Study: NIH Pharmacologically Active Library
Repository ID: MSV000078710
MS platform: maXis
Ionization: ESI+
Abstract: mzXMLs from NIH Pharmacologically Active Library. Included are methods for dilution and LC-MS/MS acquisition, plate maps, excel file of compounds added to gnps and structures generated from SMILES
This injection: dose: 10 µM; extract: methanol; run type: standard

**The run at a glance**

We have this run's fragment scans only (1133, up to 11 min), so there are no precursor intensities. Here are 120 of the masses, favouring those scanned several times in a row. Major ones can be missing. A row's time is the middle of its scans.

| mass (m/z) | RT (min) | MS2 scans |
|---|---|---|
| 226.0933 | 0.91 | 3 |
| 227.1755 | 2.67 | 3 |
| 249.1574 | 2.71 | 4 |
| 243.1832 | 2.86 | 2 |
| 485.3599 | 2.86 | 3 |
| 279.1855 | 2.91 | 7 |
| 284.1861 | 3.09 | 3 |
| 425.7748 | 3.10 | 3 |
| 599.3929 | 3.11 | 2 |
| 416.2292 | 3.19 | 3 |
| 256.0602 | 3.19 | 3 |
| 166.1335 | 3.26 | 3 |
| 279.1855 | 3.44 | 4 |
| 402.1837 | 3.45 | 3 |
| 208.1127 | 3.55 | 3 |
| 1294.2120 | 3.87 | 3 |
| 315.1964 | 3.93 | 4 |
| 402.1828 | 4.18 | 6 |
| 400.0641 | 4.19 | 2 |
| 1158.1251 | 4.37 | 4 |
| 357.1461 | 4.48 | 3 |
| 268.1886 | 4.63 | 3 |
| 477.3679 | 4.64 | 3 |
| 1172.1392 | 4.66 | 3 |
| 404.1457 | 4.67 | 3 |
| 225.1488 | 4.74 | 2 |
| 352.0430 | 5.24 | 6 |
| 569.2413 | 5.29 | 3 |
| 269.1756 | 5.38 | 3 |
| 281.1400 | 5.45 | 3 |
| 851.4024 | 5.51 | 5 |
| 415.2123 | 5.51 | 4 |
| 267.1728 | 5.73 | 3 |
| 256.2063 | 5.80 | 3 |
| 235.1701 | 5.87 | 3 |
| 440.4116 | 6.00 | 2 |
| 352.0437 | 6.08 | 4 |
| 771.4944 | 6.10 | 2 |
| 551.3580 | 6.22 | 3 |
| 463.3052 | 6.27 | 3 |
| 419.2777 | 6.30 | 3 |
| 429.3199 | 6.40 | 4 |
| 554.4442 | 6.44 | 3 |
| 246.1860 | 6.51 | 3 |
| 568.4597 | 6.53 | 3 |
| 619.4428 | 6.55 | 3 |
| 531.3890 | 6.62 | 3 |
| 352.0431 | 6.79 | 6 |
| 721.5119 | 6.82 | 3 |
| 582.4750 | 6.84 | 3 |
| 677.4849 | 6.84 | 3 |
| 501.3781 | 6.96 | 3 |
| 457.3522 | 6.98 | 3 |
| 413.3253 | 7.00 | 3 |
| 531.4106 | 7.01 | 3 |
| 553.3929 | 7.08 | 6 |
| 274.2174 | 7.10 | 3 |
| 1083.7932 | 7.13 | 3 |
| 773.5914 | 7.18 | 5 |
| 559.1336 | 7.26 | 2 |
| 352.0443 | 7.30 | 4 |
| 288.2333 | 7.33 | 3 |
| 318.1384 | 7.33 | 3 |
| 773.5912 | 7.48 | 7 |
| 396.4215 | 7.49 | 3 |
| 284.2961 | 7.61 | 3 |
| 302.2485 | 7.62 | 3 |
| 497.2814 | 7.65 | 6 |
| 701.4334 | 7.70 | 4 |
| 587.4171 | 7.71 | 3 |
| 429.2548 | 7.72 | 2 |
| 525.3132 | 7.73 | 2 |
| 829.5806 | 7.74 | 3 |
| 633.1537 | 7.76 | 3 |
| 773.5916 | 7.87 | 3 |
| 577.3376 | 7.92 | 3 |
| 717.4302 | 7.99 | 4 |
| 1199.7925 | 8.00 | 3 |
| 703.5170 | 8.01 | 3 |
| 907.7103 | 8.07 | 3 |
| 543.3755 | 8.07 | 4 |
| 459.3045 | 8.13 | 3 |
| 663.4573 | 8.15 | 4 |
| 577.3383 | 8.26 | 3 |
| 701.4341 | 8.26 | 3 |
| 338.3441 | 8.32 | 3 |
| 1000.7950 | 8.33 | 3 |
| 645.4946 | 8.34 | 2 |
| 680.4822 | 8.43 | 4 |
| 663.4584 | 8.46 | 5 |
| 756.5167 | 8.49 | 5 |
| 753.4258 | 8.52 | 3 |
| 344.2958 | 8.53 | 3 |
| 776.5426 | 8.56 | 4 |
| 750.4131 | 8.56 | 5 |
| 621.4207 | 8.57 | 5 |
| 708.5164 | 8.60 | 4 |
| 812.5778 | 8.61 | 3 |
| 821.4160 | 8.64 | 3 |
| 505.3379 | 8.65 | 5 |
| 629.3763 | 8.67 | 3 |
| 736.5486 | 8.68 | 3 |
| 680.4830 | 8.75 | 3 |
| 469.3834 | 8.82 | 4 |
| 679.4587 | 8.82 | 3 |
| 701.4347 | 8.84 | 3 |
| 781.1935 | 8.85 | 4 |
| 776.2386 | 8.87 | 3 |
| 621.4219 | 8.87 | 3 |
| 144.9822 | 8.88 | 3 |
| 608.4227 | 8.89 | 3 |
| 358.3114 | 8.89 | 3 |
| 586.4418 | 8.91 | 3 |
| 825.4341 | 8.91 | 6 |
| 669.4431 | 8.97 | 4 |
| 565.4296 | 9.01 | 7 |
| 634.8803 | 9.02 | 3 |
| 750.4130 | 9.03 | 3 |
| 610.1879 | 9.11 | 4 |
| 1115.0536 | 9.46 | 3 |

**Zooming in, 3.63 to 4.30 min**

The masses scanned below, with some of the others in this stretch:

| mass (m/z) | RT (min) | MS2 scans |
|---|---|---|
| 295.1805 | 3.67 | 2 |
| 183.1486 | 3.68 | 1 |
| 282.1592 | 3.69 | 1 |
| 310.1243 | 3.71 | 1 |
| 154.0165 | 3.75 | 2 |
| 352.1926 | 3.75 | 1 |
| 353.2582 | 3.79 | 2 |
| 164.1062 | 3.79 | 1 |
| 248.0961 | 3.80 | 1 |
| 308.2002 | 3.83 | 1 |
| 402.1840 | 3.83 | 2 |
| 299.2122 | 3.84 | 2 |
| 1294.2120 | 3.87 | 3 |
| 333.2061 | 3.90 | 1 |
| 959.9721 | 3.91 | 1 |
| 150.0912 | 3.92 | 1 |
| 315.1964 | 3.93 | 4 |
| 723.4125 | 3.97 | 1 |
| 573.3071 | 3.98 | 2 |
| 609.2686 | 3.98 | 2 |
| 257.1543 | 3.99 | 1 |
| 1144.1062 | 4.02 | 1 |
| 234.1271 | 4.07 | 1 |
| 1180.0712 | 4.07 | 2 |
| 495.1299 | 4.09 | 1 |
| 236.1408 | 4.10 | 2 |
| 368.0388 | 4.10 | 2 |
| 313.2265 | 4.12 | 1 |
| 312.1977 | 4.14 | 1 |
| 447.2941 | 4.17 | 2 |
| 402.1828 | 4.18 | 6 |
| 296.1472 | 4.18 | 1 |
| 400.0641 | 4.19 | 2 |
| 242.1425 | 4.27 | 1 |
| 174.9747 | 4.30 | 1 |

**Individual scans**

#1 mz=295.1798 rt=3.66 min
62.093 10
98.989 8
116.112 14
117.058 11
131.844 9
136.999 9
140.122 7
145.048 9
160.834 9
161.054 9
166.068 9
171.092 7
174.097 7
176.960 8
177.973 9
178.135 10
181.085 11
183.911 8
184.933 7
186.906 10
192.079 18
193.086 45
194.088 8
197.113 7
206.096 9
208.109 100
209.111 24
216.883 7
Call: Ion C19H23N2O+, likely [M+H]+ of C19H22N2O; structure open. Confidence 0.96.
Peak formulas, by exact mass: 208.109 C15H14N+ (loss of C4H9NO) | 206.096 C15H12N+ (loss of C4H11NO) | 192.079 C14H10N+ | 171.092 C11H11N2+
Candidates for C19H22N2O [M+H]+, with the chance of each: Cc1ccc(C(=CCN2CCC(O)C2)c2ccccn2)cc1 (in silico) 21% | something else 79%

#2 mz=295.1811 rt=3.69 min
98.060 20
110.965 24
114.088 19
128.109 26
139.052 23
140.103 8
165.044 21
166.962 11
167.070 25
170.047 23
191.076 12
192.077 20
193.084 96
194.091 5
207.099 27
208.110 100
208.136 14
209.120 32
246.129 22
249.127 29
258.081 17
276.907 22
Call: Ion C19H23N2O+, likely [M+H]+ of C19H22N2O; structure open. Some main peaks are unassigned, so the spectrum may be mixed.

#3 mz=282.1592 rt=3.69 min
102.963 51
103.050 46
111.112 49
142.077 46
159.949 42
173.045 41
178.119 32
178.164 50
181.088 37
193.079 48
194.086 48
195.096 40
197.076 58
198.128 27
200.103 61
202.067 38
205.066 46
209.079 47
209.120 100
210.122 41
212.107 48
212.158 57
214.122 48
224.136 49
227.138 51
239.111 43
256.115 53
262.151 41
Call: Tentative composition C17H20N3O+. A better scan would help confirm this. Some main peaks are unassigned, so the spectrum may be mixed.

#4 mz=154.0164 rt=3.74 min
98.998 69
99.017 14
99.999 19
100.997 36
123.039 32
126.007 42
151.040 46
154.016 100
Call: Probably not a sample metabolite as such: calcium adduct ion, CaC5H8NO2+. Confidence 0.69.

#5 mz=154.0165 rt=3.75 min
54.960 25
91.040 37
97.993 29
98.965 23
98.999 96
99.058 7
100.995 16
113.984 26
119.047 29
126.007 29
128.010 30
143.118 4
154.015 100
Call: Ion C6H5ClN3+, likely [M+H]+ of C6H4ClN3; structure open. Confidence 0.91.
Peak formulas, by exact mass: 154.015 C6H5ClN3+ (precursor) | 113.984 C3HClN3+ (loss of C3H4) | 98.999 C5H4Cl+ (loss of CHN3)
Candidates for C6H4ClN3 [M+H]+, with the chance of each: 5-Chlorobenzotriazole, Clc1ccc2n[nH]nc2c1 38% | 1-Chlorobenzotriazole, Cln1nnc2ccccc21 36% | something else 26%

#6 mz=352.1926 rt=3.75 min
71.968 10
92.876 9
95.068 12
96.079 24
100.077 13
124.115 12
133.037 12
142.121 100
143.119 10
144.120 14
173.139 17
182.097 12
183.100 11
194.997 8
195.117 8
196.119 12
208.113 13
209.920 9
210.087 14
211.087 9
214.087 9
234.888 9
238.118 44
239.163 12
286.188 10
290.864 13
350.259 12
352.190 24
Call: Tentative composition C22H26NO3+. Confidence 0.90. Likely class: Benzene and substituted derivatives.
Peak formulas, by exact mass: 352.190 C22H26NO3+ (precursor) | 214.087 C13H12NO2+ | 208.113 C15H14N+ | 195.117 C15H15+ | 183.100 C10H15O3+ | 182.097 C13H12N+ | 142.121 C8H16NO+ | 100.077 C5H10NO+ | 96.079 C6H10N+

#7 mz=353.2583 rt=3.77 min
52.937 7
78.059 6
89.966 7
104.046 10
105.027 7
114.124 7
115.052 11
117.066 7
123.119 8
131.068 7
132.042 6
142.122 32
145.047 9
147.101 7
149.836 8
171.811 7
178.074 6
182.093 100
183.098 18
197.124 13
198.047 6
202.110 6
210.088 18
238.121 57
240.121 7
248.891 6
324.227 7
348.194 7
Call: The ion is C23H33N2O+. Some main peaks are unassigned, so the spectrum may be mixed.

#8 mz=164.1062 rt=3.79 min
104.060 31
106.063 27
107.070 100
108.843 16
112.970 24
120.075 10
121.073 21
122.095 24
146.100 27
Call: Ion C10H14NO+, likely [M+H]+ of C10H13NO; structure open. Some main peaks are unassigned, so the spectrum may be mixed.

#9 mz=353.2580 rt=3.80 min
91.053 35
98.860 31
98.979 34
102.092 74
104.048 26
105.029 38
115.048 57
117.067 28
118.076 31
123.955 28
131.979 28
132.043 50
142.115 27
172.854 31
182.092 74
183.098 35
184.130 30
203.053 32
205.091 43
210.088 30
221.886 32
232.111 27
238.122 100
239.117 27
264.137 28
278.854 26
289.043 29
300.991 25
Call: Tentative composition C23H33N2O+. Some main peaks are unassigned, so the spectrum may be mixed.

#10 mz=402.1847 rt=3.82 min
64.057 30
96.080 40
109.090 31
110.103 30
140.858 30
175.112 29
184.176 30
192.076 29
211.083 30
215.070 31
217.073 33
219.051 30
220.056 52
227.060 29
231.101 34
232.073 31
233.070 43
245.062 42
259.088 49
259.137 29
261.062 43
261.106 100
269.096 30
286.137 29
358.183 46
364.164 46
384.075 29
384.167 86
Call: Tentatively moxifloxacin, COc1c(N2CC3CCCNC3C2)c(F)cc2c(=O)c(C(=O)O)cn(C3CC3)c12 (C21H24FN3O4, [M+H]+). Confidence 0.61. Likely class: Quinolines and derivatives.
Peak formulas, by exact mass: 384.167 C21H23FN3O3+ (loss of H2O) | 286.137 C16H17FN3O+ | 261.106 C19H14F+ | 245.062 C14H10FO3+ | 233.070 C12H10FN2O2+ | 227.060 C13H8FN2O+ | 220.056 C15H7FN+ | 96.080 C6H10N+ | 64.057 C2H7FN+
Candidates for C21H24FN3O4 [M+H]+, with the chance of each: moxifloxacin, COc1c(N2CC3CCCNC3C2)c(F)cc2c(=O)c(C(=O)O)cn(C3CC3)c12 61% | COc1c(N2CCC(C3(N)CC3)C2)ccc2c(=O)c(C(=O)O)cn(C3CC3F)c12 4% | COc1cc2c(=O)c(C(=O)O)cn(C3CC3)c2c(F)c1N1CC2CCCNC2C1 3% | something else 32%

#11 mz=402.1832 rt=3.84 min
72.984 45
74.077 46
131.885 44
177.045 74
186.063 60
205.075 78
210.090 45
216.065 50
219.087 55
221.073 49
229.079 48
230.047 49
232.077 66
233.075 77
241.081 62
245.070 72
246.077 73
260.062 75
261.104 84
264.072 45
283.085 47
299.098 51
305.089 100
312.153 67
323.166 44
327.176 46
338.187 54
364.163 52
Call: Tentatively moxifloxacin, COc1c(N2CC3CCCNC3C2)c(F)cc2c(=O)c(C(=O)O)cn(C3CC3)c12 (C21H24FN3O4, [M+H]+). Confidence 0.61. Likely class: Quinolines and derivatives.
Peak formulas, by exact mass: 312.153 C18H19FN3O+ (loss of C3H6O3) | 305.089 C15H14FN2O4+ (loss of C6H11N) | 283.085 C16H12FN2O2+ | 246.077 C13H12NO4+ | 245.070 C13H10FN2O2+ | 232.077 C13H11FNO2+ | 229.079 C13H10FN2O+
Candidates for C21H24FN3O4 [M+H]+, with the chance of each: moxifloxacin, COc1c(N2CC3CCCNC3C2)c(F)cc2c(=O)c(C(=O)O)cn(C3CC3)c12 61% | COc1cc2c(=O)c(C(=O)O)cn(C3CC3)c2c(F)c1N1CC2CCCNC2C1 7% | something else 32%

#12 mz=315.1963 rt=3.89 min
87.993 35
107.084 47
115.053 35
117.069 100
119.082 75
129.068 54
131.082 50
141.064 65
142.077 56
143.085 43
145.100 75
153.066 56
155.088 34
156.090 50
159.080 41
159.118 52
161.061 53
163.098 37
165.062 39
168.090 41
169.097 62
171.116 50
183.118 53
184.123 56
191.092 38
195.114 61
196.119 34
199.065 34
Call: Tentative composition C20H27O3+. Confidence 0.83.
Peak formulas, by exact mass: 195.114 C15H15+ | 183.118 C14H15+ | 171.116 C13H15+ | 161.061 C10H9O2+ | 159.118 C12H15+ | 159.080 C11H11O+ | 145.100 C11H13+ | 143.085 C11H11+ | 129.068 C10H9+ | 117.069 C9H9+ | 115.053 C9H7+ | 107.084 C8H11+

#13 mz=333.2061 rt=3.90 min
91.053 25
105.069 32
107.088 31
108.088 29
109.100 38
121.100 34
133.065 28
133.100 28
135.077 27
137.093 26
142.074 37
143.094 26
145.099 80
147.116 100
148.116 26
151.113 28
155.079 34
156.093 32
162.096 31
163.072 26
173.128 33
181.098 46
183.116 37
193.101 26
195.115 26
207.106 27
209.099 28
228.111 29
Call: The ion is C20H29O4+. Some main peaks are unassigned, so the spectrum may be mixed.

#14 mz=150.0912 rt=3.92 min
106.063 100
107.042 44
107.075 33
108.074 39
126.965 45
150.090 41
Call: Ion C9H12NO+, likely [M+H]+ of C9H11NO; structure open.

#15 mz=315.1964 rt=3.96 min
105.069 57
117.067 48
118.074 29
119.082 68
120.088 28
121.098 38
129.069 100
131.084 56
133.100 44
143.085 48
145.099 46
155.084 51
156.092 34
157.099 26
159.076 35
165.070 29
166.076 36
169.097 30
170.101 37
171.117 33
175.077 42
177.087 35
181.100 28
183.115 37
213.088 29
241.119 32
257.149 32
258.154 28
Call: The ion is C20H27O3+. Confidence 0.99.
Peak formulas, by exact mass: 241.119 C16H17O2+ (loss of C4H10O) | 213.088 C14H13O2+ | 183.115 C14H15+ | 181.100 C14H13+ | 171.117 C13H15+ | 165.070 C13H9+ | 157.099 C12H13+ | 155.084 C12H11+ | 143.085 C11H11+ | 133.100 C10H13+ | 131.084 C10H11+ | 129.069 C10H9+ | 105.069 C8H9+

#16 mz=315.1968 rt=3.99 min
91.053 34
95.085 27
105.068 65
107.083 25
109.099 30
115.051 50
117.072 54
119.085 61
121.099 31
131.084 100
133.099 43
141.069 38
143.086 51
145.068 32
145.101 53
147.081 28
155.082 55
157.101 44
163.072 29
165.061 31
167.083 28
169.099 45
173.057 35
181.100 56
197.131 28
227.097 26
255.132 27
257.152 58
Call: The ion is C20H27O3+. Some main peaks are unassigned, so the spectrum may be mixed.

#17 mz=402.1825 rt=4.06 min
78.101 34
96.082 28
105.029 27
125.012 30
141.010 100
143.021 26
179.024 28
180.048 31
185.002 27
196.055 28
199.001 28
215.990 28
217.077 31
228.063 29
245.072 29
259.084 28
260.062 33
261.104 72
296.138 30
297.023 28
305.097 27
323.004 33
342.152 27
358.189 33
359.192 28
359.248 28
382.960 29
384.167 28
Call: Tentatively moxifloxacin, COc1c(N2CC3CCCNC3C2)c(F)cc2c(=O)c(C(=O)O)cn(C3CC3)c12 (C21H24FN3O4, [M+H]+). Confidence 0.61. Likely class: Quinolines and derivatives.
Peak formulas, by exact mass: 384.167 C21H23FN3O3+ (loss of H2O) | 358.189 C20H25FN3O2+ (loss of CO2) | 342.152 C20H21FNO3+ (loss of CH4N2O) | 305.097 C20H14FO2+ | 245.072 C13H10FN2O2+ | 228.063 C13H10NO3+ | 196.055 C13H7FN+ | 141.010 C5H2FN2O2+ | 105.029 C2H5N2O3+ | 96.082 C6H10N+
Candidates for C21H24FN3O4 [M+H]+, with the chance of each: moxifloxacin, COc1c(N2CC3CCCNC3C2)c(F)cc2c(=O)c(C(=O)O)cn(C3CC3)c12 61% | COc1cc2c(=O)c(C(=O)O)cn(C3CC3)c2c(F)c1N1CC2CCCNC2C1 8% | something else 31%

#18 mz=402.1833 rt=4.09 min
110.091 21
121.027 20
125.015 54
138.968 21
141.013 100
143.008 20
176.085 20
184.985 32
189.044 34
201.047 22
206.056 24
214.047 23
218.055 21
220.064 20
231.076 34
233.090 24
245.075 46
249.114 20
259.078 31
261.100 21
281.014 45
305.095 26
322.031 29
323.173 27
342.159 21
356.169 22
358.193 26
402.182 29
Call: Tentatively moxifloxacin, COc1c(N2CC3CCCNC3C2)c(F)cc2c(=O)c(C(=O)O)cn(C3CC3)c12 (C21H24FN3O4, [M+H]+). Confidence 0.61.
Peak formulas, by exact mass: 402.182 C21H25FN3O4+ (precursor) | 358.193 C20H25FN3O2+ (loss of CO2) | 342.159 C19H21FN3O2+ (loss of C2H4O2) | 261.100 C14H14FN2O2+ | 245.075 C18H10F+ | 201.047 C11H6FN2O+ | 176.085 C11H11FN+ | 143.008 C4H3N2O4+ | 125.015 C5H2FN2O+
Candidates for C21H24FN3O4 [M+H]+, with the chance of each: moxifloxacin, COc1c(N2CC3CCCNC3C2)c(F)cc2c(=O)c(C(=O)O)cn(C3CC3)c12 61% | COc1cc2c(=O)c(C(=O)O)cn(C3CC3)c2c(F)c1N1CC2CCCNC2C1 7% | something else 32%

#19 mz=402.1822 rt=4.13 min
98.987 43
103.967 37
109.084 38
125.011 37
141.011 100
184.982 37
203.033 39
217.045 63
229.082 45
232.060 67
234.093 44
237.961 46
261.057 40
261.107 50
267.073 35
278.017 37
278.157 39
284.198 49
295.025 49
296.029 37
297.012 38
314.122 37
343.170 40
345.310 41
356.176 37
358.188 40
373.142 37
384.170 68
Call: Tentatively moxifloxacin, COc1c(N2CC3CCCNC3C2)c(F)cc2c(=O)c(C(=O)O)cn(C3CC3)c12 (C21H24FN3O4, [M+H]+). Confidence 0.61. Likely class: Quinolines and derivatives.
Peak formulas, by exact mass: 384.170 C21H23FN3O3+ (loss of H2O) | 358.188 C20H25FN3O2+ (loss of CO2) | 356.176 C20H23FN3O2+ (loss of CH2O2) | 278.157 C16H21FNO2+ | 267.073 C15H11N2O3+ | 261.107 C19H14F+ | 261.057 C14H10FO4+ | 232.060 C12H10NO4+ | 203.033 C11H7O4+ | 141.011 C5H2FN2O2+ | 98.987 C4FO2+
Candidates for C21H24FN3O4 [M+H]+, with the chance of each: moxifloxacin, COc1c(N2CC3CCCNC3C2)c(F)cc2c(=O)c(C(=O)O)cn(C3CC3)c12 61% | COc1cc2c(=O)c(C(=O)O)cn(C3CC3)c2c(F)c1N1CC2CCCNC2C1 7% | something else 32%

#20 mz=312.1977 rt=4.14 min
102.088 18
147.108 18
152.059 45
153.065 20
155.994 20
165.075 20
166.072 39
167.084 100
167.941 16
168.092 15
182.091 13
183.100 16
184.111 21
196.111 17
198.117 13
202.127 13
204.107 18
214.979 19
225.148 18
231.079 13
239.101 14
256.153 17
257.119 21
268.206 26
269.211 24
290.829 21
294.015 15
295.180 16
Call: Tentatively Adiphenine, CCN(CC)CCOC(=O)C(c1ccccc1)c1ccccc1 (C20H25NO2, [M+H]+). Some main peaks are unassigned, so the spectrum may be mixed.

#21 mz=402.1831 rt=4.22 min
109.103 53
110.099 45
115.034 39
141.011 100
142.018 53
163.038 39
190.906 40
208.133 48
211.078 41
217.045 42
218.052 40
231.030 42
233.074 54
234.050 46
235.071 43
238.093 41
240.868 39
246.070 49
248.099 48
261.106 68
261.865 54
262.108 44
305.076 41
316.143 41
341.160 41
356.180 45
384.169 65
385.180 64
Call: The ion is C21H25FN3O4+. Confidence 1.00.
Peak formulas, by exact mass: 384.169 C21H23FN3O3+ (loss of H2O) | 262.108 C14H16NO4+ | 261.106 C19H14F+ | 235.071 C11H11N2O4+ | 234.050 C10H8N3O4+ | 233.074 C12H10FN2O2+ | 163.038 C9H7O3+

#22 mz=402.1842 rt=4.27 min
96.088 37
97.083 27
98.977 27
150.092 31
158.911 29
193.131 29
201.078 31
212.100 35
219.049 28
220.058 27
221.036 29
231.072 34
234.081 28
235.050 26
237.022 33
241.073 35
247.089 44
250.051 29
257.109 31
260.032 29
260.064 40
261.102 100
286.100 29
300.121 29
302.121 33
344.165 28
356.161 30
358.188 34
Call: Tentatively moxifloxacin, COc1c(N2CC3CCCNC3C2)c(F)cc2c(=O)c(C(=O)O)cn(C3CC3)c12 (C21H24FN3O4, [M+H]+). Confidence 0.61. Likely class: Quinolines and derivatives.
Peak formulas, by exact mass: 358.188 C20H25FN3O2+ (loss of CO2) | 344.165 C20H23FNO3+ (loss of CH2N2O) | 300.121 C17H18NO4+ | 261.102 C14H14FN2O2+ | 260.064 C12H10N3O4+ | 260.032 C13H7FNO4+ | 250.051 C12H9FNO4+ | 235.050 C11H8FN2O3+ | 193.131 C11H17N2O+
Candidates for C21H24FN3O4 [M+H]+, with the chance of each: moxifloxacin, COc1c(N2CC3CCCNC3C2)c(F)cc2c(=O)c(C(=O)O)cn(C3CC3)c12 61% | COc1cc2c(=O)c(C(=O)O)cn(C3CC3)c2c(F)c1N1CC2CCCNC2C1 7% | something else 32%

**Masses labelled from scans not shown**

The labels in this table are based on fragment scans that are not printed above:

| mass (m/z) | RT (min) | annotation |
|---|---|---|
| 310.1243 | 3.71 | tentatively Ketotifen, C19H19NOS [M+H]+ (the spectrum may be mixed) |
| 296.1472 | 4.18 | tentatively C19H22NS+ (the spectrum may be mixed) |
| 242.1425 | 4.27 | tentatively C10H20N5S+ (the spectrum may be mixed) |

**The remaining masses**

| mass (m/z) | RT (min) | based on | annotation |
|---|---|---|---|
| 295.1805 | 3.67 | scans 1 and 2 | probably C19H22N2O [M+H]+ |
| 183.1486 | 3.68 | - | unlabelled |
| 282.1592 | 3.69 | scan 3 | tentatively C17H20N3O+ (the spectrum may be mixed) |
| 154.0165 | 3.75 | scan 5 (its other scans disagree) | probably C6H4ClN3 [M+H]+ |
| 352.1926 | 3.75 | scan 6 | tentatively C22H26NO3+ |
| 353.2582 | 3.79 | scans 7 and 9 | probably C23H33N2O+ (the spectrum may be mixed) |
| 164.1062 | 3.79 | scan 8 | probably C10H13NO [M+H]+ (the spectrum may be mixed) |
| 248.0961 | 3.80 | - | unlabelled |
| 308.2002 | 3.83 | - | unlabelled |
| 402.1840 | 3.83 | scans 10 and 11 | tentatively moxifloxacin, C21H24FN3O4 [M+H]+ |
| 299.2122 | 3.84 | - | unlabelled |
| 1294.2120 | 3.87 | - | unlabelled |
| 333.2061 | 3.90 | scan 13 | probably C20H29O4+ (the spectrum may be mixed) |
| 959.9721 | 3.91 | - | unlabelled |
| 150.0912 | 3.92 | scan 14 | probably C9H11NO [M+H]+ |
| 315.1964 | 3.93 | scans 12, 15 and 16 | tentatively C20H27O3+ |
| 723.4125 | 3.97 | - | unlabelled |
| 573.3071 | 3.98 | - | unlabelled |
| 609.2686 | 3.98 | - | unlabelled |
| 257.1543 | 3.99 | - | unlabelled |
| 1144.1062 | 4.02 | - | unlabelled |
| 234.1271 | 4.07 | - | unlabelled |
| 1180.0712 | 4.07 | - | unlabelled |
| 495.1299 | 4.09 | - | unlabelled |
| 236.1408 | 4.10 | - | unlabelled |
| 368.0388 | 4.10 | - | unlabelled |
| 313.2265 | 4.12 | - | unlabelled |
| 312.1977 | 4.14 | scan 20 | tentatively Adiphenine, C20H25NO2 [M+H]+ (the spectrum may be mixed) |
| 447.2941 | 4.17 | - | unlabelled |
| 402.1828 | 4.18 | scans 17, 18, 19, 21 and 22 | tentatively moxifloxacin, C21H24FN3O4 [M+H]+ |
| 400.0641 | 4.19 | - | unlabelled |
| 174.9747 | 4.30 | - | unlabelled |